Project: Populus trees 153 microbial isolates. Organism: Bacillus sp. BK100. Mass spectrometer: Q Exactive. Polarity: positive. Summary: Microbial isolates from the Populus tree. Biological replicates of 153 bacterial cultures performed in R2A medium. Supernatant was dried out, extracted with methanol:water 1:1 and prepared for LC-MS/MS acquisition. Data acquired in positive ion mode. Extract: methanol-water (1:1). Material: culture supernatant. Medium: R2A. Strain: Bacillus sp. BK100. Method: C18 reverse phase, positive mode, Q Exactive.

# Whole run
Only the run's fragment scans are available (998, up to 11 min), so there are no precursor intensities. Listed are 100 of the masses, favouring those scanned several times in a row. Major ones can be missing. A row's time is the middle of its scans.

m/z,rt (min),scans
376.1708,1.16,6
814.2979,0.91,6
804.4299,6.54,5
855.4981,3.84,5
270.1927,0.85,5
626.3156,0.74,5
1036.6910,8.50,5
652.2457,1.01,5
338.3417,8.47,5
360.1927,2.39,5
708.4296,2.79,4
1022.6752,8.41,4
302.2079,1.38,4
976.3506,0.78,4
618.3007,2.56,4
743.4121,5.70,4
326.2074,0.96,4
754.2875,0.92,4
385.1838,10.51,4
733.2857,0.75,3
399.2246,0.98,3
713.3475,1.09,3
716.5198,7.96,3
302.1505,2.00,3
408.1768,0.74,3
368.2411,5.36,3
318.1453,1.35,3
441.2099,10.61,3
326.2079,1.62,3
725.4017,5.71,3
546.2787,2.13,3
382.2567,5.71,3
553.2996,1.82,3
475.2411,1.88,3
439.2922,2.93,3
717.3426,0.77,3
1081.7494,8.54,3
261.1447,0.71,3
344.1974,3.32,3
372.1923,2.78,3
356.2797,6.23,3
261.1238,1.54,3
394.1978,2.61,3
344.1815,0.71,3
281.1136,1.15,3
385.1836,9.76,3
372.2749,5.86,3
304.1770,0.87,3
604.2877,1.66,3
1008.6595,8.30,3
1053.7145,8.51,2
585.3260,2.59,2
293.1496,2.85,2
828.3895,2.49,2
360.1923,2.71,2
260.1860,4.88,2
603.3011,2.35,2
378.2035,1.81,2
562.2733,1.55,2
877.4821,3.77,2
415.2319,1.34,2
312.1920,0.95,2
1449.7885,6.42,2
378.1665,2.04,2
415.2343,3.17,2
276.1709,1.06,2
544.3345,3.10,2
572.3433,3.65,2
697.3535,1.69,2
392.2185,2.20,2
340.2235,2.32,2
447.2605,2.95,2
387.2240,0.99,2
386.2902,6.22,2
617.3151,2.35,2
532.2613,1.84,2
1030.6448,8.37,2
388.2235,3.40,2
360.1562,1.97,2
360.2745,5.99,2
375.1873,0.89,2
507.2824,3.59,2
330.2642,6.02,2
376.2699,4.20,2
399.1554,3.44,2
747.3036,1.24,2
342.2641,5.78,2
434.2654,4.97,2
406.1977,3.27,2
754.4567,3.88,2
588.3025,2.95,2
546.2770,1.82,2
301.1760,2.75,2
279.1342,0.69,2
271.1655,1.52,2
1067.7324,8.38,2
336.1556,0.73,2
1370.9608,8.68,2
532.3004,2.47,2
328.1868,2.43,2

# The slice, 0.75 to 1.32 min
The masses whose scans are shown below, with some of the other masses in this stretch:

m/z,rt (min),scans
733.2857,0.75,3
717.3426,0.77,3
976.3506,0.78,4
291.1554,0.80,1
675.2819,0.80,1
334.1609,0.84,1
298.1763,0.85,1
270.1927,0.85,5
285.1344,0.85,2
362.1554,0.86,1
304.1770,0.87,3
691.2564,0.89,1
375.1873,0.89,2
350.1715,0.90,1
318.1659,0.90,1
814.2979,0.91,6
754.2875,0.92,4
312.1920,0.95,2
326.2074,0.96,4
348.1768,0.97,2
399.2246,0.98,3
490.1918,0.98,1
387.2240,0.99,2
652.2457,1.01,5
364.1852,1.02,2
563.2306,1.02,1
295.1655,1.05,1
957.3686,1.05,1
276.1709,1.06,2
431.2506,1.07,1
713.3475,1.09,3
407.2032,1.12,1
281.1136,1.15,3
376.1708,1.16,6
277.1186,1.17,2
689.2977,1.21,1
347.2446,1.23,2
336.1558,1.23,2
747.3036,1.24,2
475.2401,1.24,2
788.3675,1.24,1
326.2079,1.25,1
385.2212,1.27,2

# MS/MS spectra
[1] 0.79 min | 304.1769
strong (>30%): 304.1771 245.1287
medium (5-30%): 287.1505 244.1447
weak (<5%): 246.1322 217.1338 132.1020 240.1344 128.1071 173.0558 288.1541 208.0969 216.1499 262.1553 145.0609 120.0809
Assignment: Tentatively N=C(N)NCCCC1NC(=O)C(Cc2ccccc2)NC1=O or a related isomer (C15H21N5O2, [M+H]+). Confidence 0.64. Class: Carboxylic acids and derivatives.
Peaks:
304.1771: C15H22N5O2+ precursor
287.1505: C15H19N4O2+ loss of NH3
245.1287: C14H17N2O2+ loss of CH5N3
244.1447: C14H18N3O+ loss of CH4N2O
217.1338: C13H17N2O+ loss of C2H5N3O
132.1020: C6H14NO2+

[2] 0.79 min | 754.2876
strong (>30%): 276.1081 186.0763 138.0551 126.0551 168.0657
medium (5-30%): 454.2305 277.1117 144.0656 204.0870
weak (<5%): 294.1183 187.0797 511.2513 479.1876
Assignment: Tentatively CC(=O)NC1C(OC2C(CO)OC(O)C(NC(C)=O)C2OC(C)C(=O)O)OC(CO)C(OC2OC(CO)C(O)C(OC(C)C(=O)O)C2NC(C)=O)C1O or a related isomer (C30H49N3O20, [M+H-H2O]+). Confidence 0.52. Class: Organooxygen compounds.
Peaks:
454.2305: C22H34N2O8+•
276.1081: C11H18NO7+
204.0870: C8H14NO5+
186.0763: C8H12NO4+
168.0657: C8H10NO3+
144.0656: C6H10NO3+
138.0551: C7H8NO2+
126.0551: C6H8NO2+
Candidates for C30H49N3O20 [M+H-H2O]+, with the chance of each:
CC(=O)NC1C(OC2C(CO)OC(O)C(NC(C)=O)C2OC(C)C(=O)O)OC(CO)C(OC2OC(CO)C(O)C(OC(C)C(=O)O)C2NC(C)=O)C1O, p=23%
something else, p=77%

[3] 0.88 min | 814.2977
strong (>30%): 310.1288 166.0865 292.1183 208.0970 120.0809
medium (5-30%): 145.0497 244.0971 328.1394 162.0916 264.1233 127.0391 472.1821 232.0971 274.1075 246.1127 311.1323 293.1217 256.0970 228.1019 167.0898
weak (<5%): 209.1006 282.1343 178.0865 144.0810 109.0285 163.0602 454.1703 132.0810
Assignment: C33H52NO22+; most likely C33H51NO22 as [M+H]+. No structure assigned. Confidence 0.97.
Peaks:
472.1821: C21H30NO11+
328.1394: C15H22NO7+
310.1288: C15H20NO6+
292.1183: C15H18NO5+
282.1343: C14H20NO5+
274.1075: C15H16NO4+
264.1233: C14H18NO4+
256.0970: C15H14NO3+
246.1127: C14H16NO3+
244.0971: C14H14NO3+
232.0971: C13H14NO3+
228.1019: C14H14NO2+
208.0970: C11H14NO3+
178.0865: C10H12NO2+
166.0865: C9H12NO2+
162.0916: C10H12NO+
145.0497: C6H9O4+
127.0391: C6H7O3+

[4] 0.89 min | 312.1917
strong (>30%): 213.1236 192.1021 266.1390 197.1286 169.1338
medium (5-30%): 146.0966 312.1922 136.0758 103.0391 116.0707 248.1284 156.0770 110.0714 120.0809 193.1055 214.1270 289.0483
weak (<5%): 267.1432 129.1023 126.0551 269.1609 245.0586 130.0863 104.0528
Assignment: [M+H]+ of C15H25N3O4; probably Val-pro-pro, CC(C)C(N)C(=O)N1CCCC1C(=O)N1CCCC1C(=O)O or a near isomer. Confidence 0.82. Class: Polypeptides.
Peaks:
312.1922: C15H26N3O4+ precursor
266.1390: C14H20NO4+ loss of CH6N2
248.1284: C14H18NO3+
213.1236: C10H17N2O3+ loss of C5H9NO
197.1286: C10H17N2O2+
192.1021: C11H14NO2+
169.1338: C9H17N2O+
156.0770: C6H10N3O2+
146.0966: C10H12N+
136.0758: C8H10NO+
116.0707: C5H10NO2+
110.0714: C5H8N3+
103.0391: C4H7O3+
Candidates for C15H25N3O4 [M+H]+, with the chance of each:
Val-pro-pro, CC(C)C(N)C(=O)N1CCCC1C(=O)N1CCCC1C(=O)O, p=20%
something else, p=80%

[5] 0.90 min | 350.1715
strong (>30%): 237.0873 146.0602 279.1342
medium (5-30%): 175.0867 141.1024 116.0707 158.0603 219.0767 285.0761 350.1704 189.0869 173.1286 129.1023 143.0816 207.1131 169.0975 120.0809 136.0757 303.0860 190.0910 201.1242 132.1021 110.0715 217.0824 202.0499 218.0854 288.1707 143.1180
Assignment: Best ion formula, uncertain: C17H24N3O5+. Confidence 0.60.
Peaks:
350.1704: C17H24N3O5+ precursor
288.1707: C16H22N3O2+ loss of CH2O3
279.1342: C14H19N2O4+ loss of C3H5NO
237.0873: C11H13N2O4+
219.0767: C11H11N2O3+
217.0824: C8H13N2O5+
207.1131: C11H15N2O2+
202.0499: C11H8NO3+
201.1242: C9H17N2O3+
189.0869: C7H13N2O4+
175.0867: C10H11N2O+
173.1286: C8H17N2O2+
169.0975: C8H13N2O2+
158.0603: C10H8NO+
146.0602: C9H8NO+
143.1180: C7H15N2O+
143.0816: C6H11N2O2+
141.1024: C7H13N2O+
136.0757: C8H10NO+
132.1021: C6H14NO2+
116.0707: C5H10NO2+
110.0715: C5H8N3+

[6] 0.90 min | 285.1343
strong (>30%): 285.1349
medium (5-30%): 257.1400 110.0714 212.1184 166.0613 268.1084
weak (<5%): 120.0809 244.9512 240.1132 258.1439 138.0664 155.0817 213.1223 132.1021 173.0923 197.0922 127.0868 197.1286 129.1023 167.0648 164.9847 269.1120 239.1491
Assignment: Tentatively CYCLO(-HIS-PHE), O=C1NC(Cc2cnc[nH]2)C(=O)NC1Cc1ccccc1 or a related isomer (C15H16N4O2, [M+H]+). Confidence 0.65. Class: Carboxylic acids and derivatives.
Peaks:
285.1349: C15H17N4O2+ precursor
268.1084: C15H14N3O2+ loss of NH3
257.1400: C14H17N4O+ loss of CO
240.1132: C14H14N3O+ loss of CH3NO
212.1184: C13H14N3+ loss of C2H3NO2
166.0613: C7H8N3O2+
155.0817: C7H11N2O2+
138.0664: C6H8N3O+
127.0868: C6H11N2O+
110.0714: C5H8N3+

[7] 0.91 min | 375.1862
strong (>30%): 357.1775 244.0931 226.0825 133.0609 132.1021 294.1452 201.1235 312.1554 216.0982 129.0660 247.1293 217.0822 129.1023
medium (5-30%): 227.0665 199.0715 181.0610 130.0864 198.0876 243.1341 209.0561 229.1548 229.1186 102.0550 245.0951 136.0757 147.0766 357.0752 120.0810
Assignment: Tentatively Glu-Asn-Ile, CCC(C)C(NC(=O)C(CC(N)=O)NC(=O)C(N)CCC(=O)O)C(=O)O or a related isomer (C15H26N4O7, [M+H]+). Confidence 0.50.
Peaks:
357.1775: C15H25N4O6+ loss of H2O
312.1554: C14H22N3O5+ loss of CH5NO2
294.1452: C14H20N3O4+
247.1293: C10H19N2O5+
244.0931: C9H14N3O5+
243.1341: C11H19N2O4+
229.1548: C11H21N2O3+
229.1186: C10H17N2O4+
227.0665: C9H11N2O5+
226.0825: C9H12N3O4+
217.0822: C8H13N2O5+
216.0982: C8H14N3O4+
201.1235: C9H17N2O3+
199.0715: C8H11N2O4+
198.0876: C8H12N3O3+
181.0610: C8H9N2O3+
147.0766: C5H11N2O3+
136.0757: C8H10NO+
133.0609: C4H9N2O3+
132.1021: C6H14NO2+
130.0864: C6H12NO2+
129.0660: C5H9N2O2+
102.0550: C4H8NO2+

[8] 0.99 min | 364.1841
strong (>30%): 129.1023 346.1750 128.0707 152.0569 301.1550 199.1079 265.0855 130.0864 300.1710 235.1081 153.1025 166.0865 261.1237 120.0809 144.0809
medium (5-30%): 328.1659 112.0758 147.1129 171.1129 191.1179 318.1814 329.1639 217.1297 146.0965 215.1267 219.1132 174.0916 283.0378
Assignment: Best ion formula, uncertain: C16H27N3NaO5+. This ion alone may not settle the call. Confidence 0.75.
Peaks:
346.1750: C16H25N3NaO4+ loss of H2O
261.1237: C14H17N2O3+
235.1081: C12H15N2O3+
219.1132: C12H15N2O2+
199.1079: C9H15N2O3+
191.1179: C11H15N2O+
174.0916: C11H12NO+
171.1129: C8H15N2O2+
166.0865: C9H12NO2+
153.1025: C8H13N2O+
147.1129: C6H15N2O2+
146.0965: C10H12N+
144.0809: C10H10N+
130.0864: C6H12NO2+
128.0707: C6H10NO2+
112.0758: C6H10NO+

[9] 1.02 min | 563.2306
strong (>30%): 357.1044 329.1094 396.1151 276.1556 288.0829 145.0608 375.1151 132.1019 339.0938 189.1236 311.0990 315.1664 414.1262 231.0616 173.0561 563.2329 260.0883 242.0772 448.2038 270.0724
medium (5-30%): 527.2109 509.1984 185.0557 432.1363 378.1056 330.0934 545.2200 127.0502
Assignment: Best ion formula, uncertain: C21H35N6O12+. Confidence 0.58.
Peaks:
563.2329: C21H35N6O12+ precursor
545.2200: C21H33N6O11+ loss of H2O
527.2109: C21H31N6O10+ loss of 2 H2O
509.1984: C21H29N6O9+ loss of 3 H2O
448.2038: C17H30N5O9+
432.1363: C15H22N5O10+
414.1262: C15H20N5O9+
396.1151: C14H22NO12+
375.1151: C13H19N4O9+
357.1044: C13H17N4O8+
339.0938: C13H15N4O7+
330.0934: C12H16N3O8+
329.1094: C12H17N4O7+
311.0990: C12H15N4O6+
288.0829: C10H14N3O7+
276.1556: C11H22N3O5+
270.0724: C10H12N3O6+
260.0883: C9H14N3O6+
242.0772: C9H12N3O5+
231.0616: C8H11N2O6+
189.1236: C8H17N2O3+
185.0557: C7H9N2O4+
173.0561: C6H9N2O4+
145.0608: C5H9N2O3+
132.1019: C6H14NO2+
127.0502: C5H7N2O2+

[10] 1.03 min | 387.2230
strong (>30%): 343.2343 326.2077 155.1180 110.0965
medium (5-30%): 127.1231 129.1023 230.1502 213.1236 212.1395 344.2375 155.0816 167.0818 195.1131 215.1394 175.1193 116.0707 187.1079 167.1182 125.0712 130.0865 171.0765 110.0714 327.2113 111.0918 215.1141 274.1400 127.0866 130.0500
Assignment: C17H31N4O6+; most likely C17H30N4O6 as [M+H]+. No structure assigned. Confidence 0.87.
Peaks:
343.2343: C16H31N4O4+ loss of CO2
326.2077: C16H28N3O4+ loss of CH3NO2
274.1400: C11H20N3O5+
230.1502: C10H20N3O3+
215.1394: C10H19N2O3+
215.1141: C8H15N4O3+
213.1236: C10H17N2O3+
212.1395: C10H18N3O2+
195.1131: C10H15N2O2+
187.1079: C8H15N2O3+
175.1193: C6H15N4O2+
171.0765: C7H11N2O3+
167.1182: C9H15N2O+
167.0818: C8H11N2O2+
155.1180: C8H15N2O+
155.0816: C7H11N2O2+
130.0865: C6H12NO2+
130.0500: C5H8NO3+
127.1231: C7H15N2+
127.0866: C6H11N2O+
125.0712: C6H9N2O+
116.0707: C5H10NO2+
111.0918: C6H11N2+
110.0965: C7H12N+
110.0714: C5H8N3+

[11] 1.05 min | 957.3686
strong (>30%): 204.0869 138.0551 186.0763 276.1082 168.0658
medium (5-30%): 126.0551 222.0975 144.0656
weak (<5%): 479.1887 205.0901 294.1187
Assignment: The ion is C38H61N4O24+. Confidence 0.90. Class: Organooxygen compounds.
Peaks:
276.1082: C11H18NO7+
222.0975: C8H16NO6+
204.0869: C8H14NO5+
186.0763: C8H12NO4+
168.0658: C8H10NO3+
144.0656: C6H10NO3+
138.0551: C7H8NO2+
126.0551: C6H8NO2+
Candidates, with the chance of each:
CC(=O)NC1C(OC2C(CO)OC(OC3C(CO)OC(OC4C5COC(O5)C(NC(C)=O)C4OC(C)C(=O)O)C(NC(C)=O)C3O)C(NC(C)=O)C2OC(C)C(=O)O)OC(CO)C(O)C1O as [M+H]+, p=27%
opyranose, CC(=O)NC1C(OC2C(CO)OC(OC3C(CO)OC(OC4C(CO)OC(O)C(NC(C)=O)C4OC(C)C(=O)O)C(NC(C)=O)C3O)C(NC(C)=O)C2OC(C)C(=O)O)OC(CO)C(O)C1O as [M+H-H2O]+, p=11%
CC(=O)NC1C(O)OC(CO)C(OC2OC(CO)C(OC3OC(CO)C(OC4OC(CO)C(O)C(OC(C)C(=O)O)C4NC(C)=O)C(O)C3NC(C)=O)C(OC(C)C(=O)O)C2NC(C)=O)C1O as [M+H-H2O]+, p=8%
something else, p=54%

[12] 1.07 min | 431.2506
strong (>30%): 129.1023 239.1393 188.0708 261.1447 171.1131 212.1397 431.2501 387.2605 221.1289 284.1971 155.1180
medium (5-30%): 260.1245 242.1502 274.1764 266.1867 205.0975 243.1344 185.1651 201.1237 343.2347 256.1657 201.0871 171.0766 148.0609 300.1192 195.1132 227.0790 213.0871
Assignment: C19H35N4O7+; most likely C19H34N4O7 as [M+H]+. No structure assigned. Confidence 0.79.
Peaks:
431.2501: C19H35N4O7+ precursor
387.2605: C18H35N4O5+ loss of CO2
343.2347: C16H31N4O4+ loss of C3H4O3
300.1192: C12H18N3O6+
284.1971: C14H26N3O3+
274.1764: C12H24N3O4+
266.1867: C14H24N3O2+
261.1447: C11H21N2O5+
260.1245: C10H18N3O5+
256.1657: C12H22N3O3+
243.1344: C11H19N2O4+
242.1502: C11H20N3O3+
239.1393: C12H19N2O3+
227.0790: C10H13NO5+•
221.1289: C12H17N2O2+
213.0871: C9H13N2O4+
212.1397: C10H18N3O2+
205.0975: C11H13N2O2+
201.1237: C9H17N2O3+
201.0871: C8H13N2O4+
195.1132: C10H15N2O2+
188.0708: C11H10NO2+
185.1651: C10H21N2O+
171.1131: C8H15N2O2+
171.0766: C7H11N2O3+
155.1180: C8H15N2O+
148.0609: C5H10NO4+

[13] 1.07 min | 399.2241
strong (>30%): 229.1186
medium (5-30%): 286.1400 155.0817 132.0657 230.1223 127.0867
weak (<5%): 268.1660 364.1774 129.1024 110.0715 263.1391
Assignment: C18H31N4O6+; most likely C18H30N4O6 as [M+H]+. No structure assigned. Confidence 0.95. Class: Polypeptides.
Peaks:
286.1400: C12H20N3O5+
229.1186: C10H17N2O4+
155.0817: C7H11N2O2+
132.0657: C5H10NO3+
127.0867: C6H11N2O+

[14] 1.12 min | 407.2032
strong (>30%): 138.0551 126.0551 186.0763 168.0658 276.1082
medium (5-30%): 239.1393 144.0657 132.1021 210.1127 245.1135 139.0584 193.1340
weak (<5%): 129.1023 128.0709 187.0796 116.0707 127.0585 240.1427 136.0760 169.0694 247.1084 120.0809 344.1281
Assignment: C17H31N2O9+; most likely C17H30N2O9 as [M+H]+. No structure assigned. Confidence 0.94. Class: Organooxygen compounds.
Peaks:
276.1082: C11H18NO7+
245.1135: C10H17N2O5+
239.1393: C12H19N2O3+
210.1127: C11H16NO3+
193.1340: C11H17N2O+
186.0763: C8H12NO4+
168.0658: C8H10NO3+
144.0657: C6H10NO3+
138.0551: C7H8NO2+
132.1021: C6H14NO2+
126.0551: C6H8NO2+

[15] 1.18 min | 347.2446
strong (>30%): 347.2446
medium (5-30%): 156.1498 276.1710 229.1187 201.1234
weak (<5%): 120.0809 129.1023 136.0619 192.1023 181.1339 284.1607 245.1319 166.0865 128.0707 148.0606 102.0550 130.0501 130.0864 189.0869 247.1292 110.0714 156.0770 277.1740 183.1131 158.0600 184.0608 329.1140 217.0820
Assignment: Small ions: 166.0865 C9H12NO2+, 156.1498 C8H18N3+, 156.0770 C6H10N3O2+, 136.0619 C5H6N5+, 130.0864 C6H12NO2+, 130.0501 C5H8NO3+, 128.0707 C6H10NO2+, 110.0714 C5H8N3+, 102.0550 C4H8NO2+.

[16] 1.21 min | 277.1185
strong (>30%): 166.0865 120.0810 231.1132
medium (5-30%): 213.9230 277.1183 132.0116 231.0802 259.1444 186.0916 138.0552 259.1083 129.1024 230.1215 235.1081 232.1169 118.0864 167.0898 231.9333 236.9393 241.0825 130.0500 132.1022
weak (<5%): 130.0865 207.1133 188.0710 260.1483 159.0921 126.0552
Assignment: The ion is C14H17N2O4+. Confidence 1.00. Class: Carboxylic acids and derivatives.
Peaks:
277.1183: C14H17N2O4+ precursor
259.1083: C14H15N2O3+ loss of H2O
235.1081: C12H15N2O3+ loss of C2H2O
231.1132: C13H15N2O2+ loss of CH2O2
207.1133: C11H15N2O2+ loss of C3H2O2
188.0710: C11H10NO2+ loss of C3H7NO2
186.0916: C12H12NO+ loss of C2H5NO3
166.0865: C9H12NO2+
138.0552: C7H8NO2+
130.0865: C6H12NO2+
130.0500: C5H8NO3+
118.0864: C5H12NO2+

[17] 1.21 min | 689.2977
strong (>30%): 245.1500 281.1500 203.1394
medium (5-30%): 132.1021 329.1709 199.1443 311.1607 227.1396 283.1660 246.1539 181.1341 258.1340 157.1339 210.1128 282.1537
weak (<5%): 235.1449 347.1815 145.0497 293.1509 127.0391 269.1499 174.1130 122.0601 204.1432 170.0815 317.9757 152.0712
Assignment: Small ions: 157.1339 C8H17N2O+, 132.1021 C6H14NO2+. Candidate ion formulas, none certain: C40H41N4O7+, score 0.13.

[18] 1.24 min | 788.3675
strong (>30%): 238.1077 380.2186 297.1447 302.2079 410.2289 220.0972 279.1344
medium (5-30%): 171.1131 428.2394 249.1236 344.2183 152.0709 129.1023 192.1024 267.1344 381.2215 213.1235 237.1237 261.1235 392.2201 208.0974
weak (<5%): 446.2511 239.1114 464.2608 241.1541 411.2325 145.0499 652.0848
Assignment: Small ions: 171.1131 C8H15N2O2+, 152.0709 C8H10NO2+.

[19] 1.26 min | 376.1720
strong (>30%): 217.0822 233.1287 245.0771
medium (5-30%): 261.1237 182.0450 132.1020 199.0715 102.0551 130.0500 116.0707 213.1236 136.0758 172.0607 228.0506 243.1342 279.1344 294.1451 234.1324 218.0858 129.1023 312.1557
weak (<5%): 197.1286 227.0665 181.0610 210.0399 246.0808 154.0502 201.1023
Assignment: C15H26N3O8+; most likely C15H25N3O8 as [M+H]+. No structure assigned. Confidence 0.99.
Peaks:
312.1557: C14H22N3O5+ loss of CH2O2 + H2O
294.1451: C14H20N3O4+
279.1344: C14H19N2O4+
261.1237: C14H17N2O3+
245.0771: C9H13N2O6+
243.1342: C11H19N2O4+
233.1287: C13H17N2O2+
228.0506: C9H10NO6+
227.0665: C9H11N2O5+
217.0822: C8H13N2O5+
213.1236: C10H17N2O3+
199.0715: C8H11N2O4+
197.1286: C10H17N2O2+
182.0450: C8H8NO4+
181.0610: C8H9N2O3+
172.0607: C7H10NO4+
136.0758: C8H10NO+
132.1020: C6H14NO2+
130.0500: C5H8NO3+
116.0707: C5H10NO2+
102.0551: C4H8NO2+

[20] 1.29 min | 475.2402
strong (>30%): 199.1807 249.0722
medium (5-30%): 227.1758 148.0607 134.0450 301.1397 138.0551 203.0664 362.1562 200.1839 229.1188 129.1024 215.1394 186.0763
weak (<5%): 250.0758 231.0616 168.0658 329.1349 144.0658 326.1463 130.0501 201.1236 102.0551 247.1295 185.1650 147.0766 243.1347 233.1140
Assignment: C20H35N4O9+; most likely C20H34N4O9 as [M+H]+. No structure assigned. Confidence 0.97.
Peaks:
362.1562: C14H24N3O8+
329.1349: C14H21N2O7+
301.1397: C13H21N2O6+
249.0722: C8H13N2O7+
231.0616: C8H11N2O6+
229.1188: C10H17N2O4+
227.1758: C12H23N2O2+
215.1394: C10H19N2O3+
203.0664: C7H11N2O5+
199.1807: C11H23N2O+
186.0763: C8H12NO4+
168.0658: C8H10NO3+
148.0607: C5H10NO4+
138.0551: C7H8NO2+
134.0450: C4H8NO4+

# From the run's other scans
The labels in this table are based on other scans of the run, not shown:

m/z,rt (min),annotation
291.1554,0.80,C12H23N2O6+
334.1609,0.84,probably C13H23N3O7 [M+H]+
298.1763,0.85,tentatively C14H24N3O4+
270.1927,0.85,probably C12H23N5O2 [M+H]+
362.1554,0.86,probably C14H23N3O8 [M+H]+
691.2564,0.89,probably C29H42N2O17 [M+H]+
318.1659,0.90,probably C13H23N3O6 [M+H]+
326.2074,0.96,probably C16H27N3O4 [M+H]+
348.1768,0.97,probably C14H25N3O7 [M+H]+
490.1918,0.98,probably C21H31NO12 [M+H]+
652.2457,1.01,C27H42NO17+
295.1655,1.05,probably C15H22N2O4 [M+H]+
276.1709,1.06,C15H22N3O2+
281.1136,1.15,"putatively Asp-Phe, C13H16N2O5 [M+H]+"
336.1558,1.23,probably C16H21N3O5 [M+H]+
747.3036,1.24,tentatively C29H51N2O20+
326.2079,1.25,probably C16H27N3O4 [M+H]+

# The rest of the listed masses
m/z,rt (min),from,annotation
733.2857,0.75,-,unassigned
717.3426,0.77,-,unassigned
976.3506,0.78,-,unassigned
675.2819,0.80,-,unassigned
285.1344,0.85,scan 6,"tentatively CYCLO(-HIS-PHE) or an isomer, C15H16N4O2 [M+H]+"
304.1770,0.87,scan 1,"tentatively N=C(N)NCCCC1NC(=O)C(Cc2ccccc2)NC1=O or an isomer, C15H21N5O2 [M+H]+"
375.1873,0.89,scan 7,"tentatively Glu-Asn-Ile or an isomer, C15H26N4O7 [M+H]+"
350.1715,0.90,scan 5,tentatively C17H24N3O5+
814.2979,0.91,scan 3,probably C33H51NO22 [M+H]+
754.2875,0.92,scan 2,"tentatively CC(=O)NC1C(OC2C(CO)OC(O)C(NC(C)=O)C2OC(C)C(=O)O)OC(CO)C(OC2OC(CO)C(O)C(OC(C)C(=O)O)C2NC(C)=O)C1O or an isomer, C30H49N3O20 [M+H-H2O]+"
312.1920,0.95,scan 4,"likely Val-pro-pro or an isomer, C15H25N3O4 [M+H]+"
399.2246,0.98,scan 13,probably C18H30N4O6 [M+H]+
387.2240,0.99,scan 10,probably C17H30N4O6 [M+H]+
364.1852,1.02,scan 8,tentatively C16H27N3NaO5+
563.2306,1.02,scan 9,tentatively C21H35N6O12+
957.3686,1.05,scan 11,C38H61N4O24+
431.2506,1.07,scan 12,probably C19H34N4O7 [M+H]+
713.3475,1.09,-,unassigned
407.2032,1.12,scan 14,probably C17H30N2O9 [M+H]+
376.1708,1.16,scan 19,probably C15H25N3O8 [M+H]+
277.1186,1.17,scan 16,C14H17N2O4+
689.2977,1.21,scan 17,unassigned
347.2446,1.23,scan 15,unassigned
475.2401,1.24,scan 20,probably C20H34N4O9 [M+H]+
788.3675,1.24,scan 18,unassigned
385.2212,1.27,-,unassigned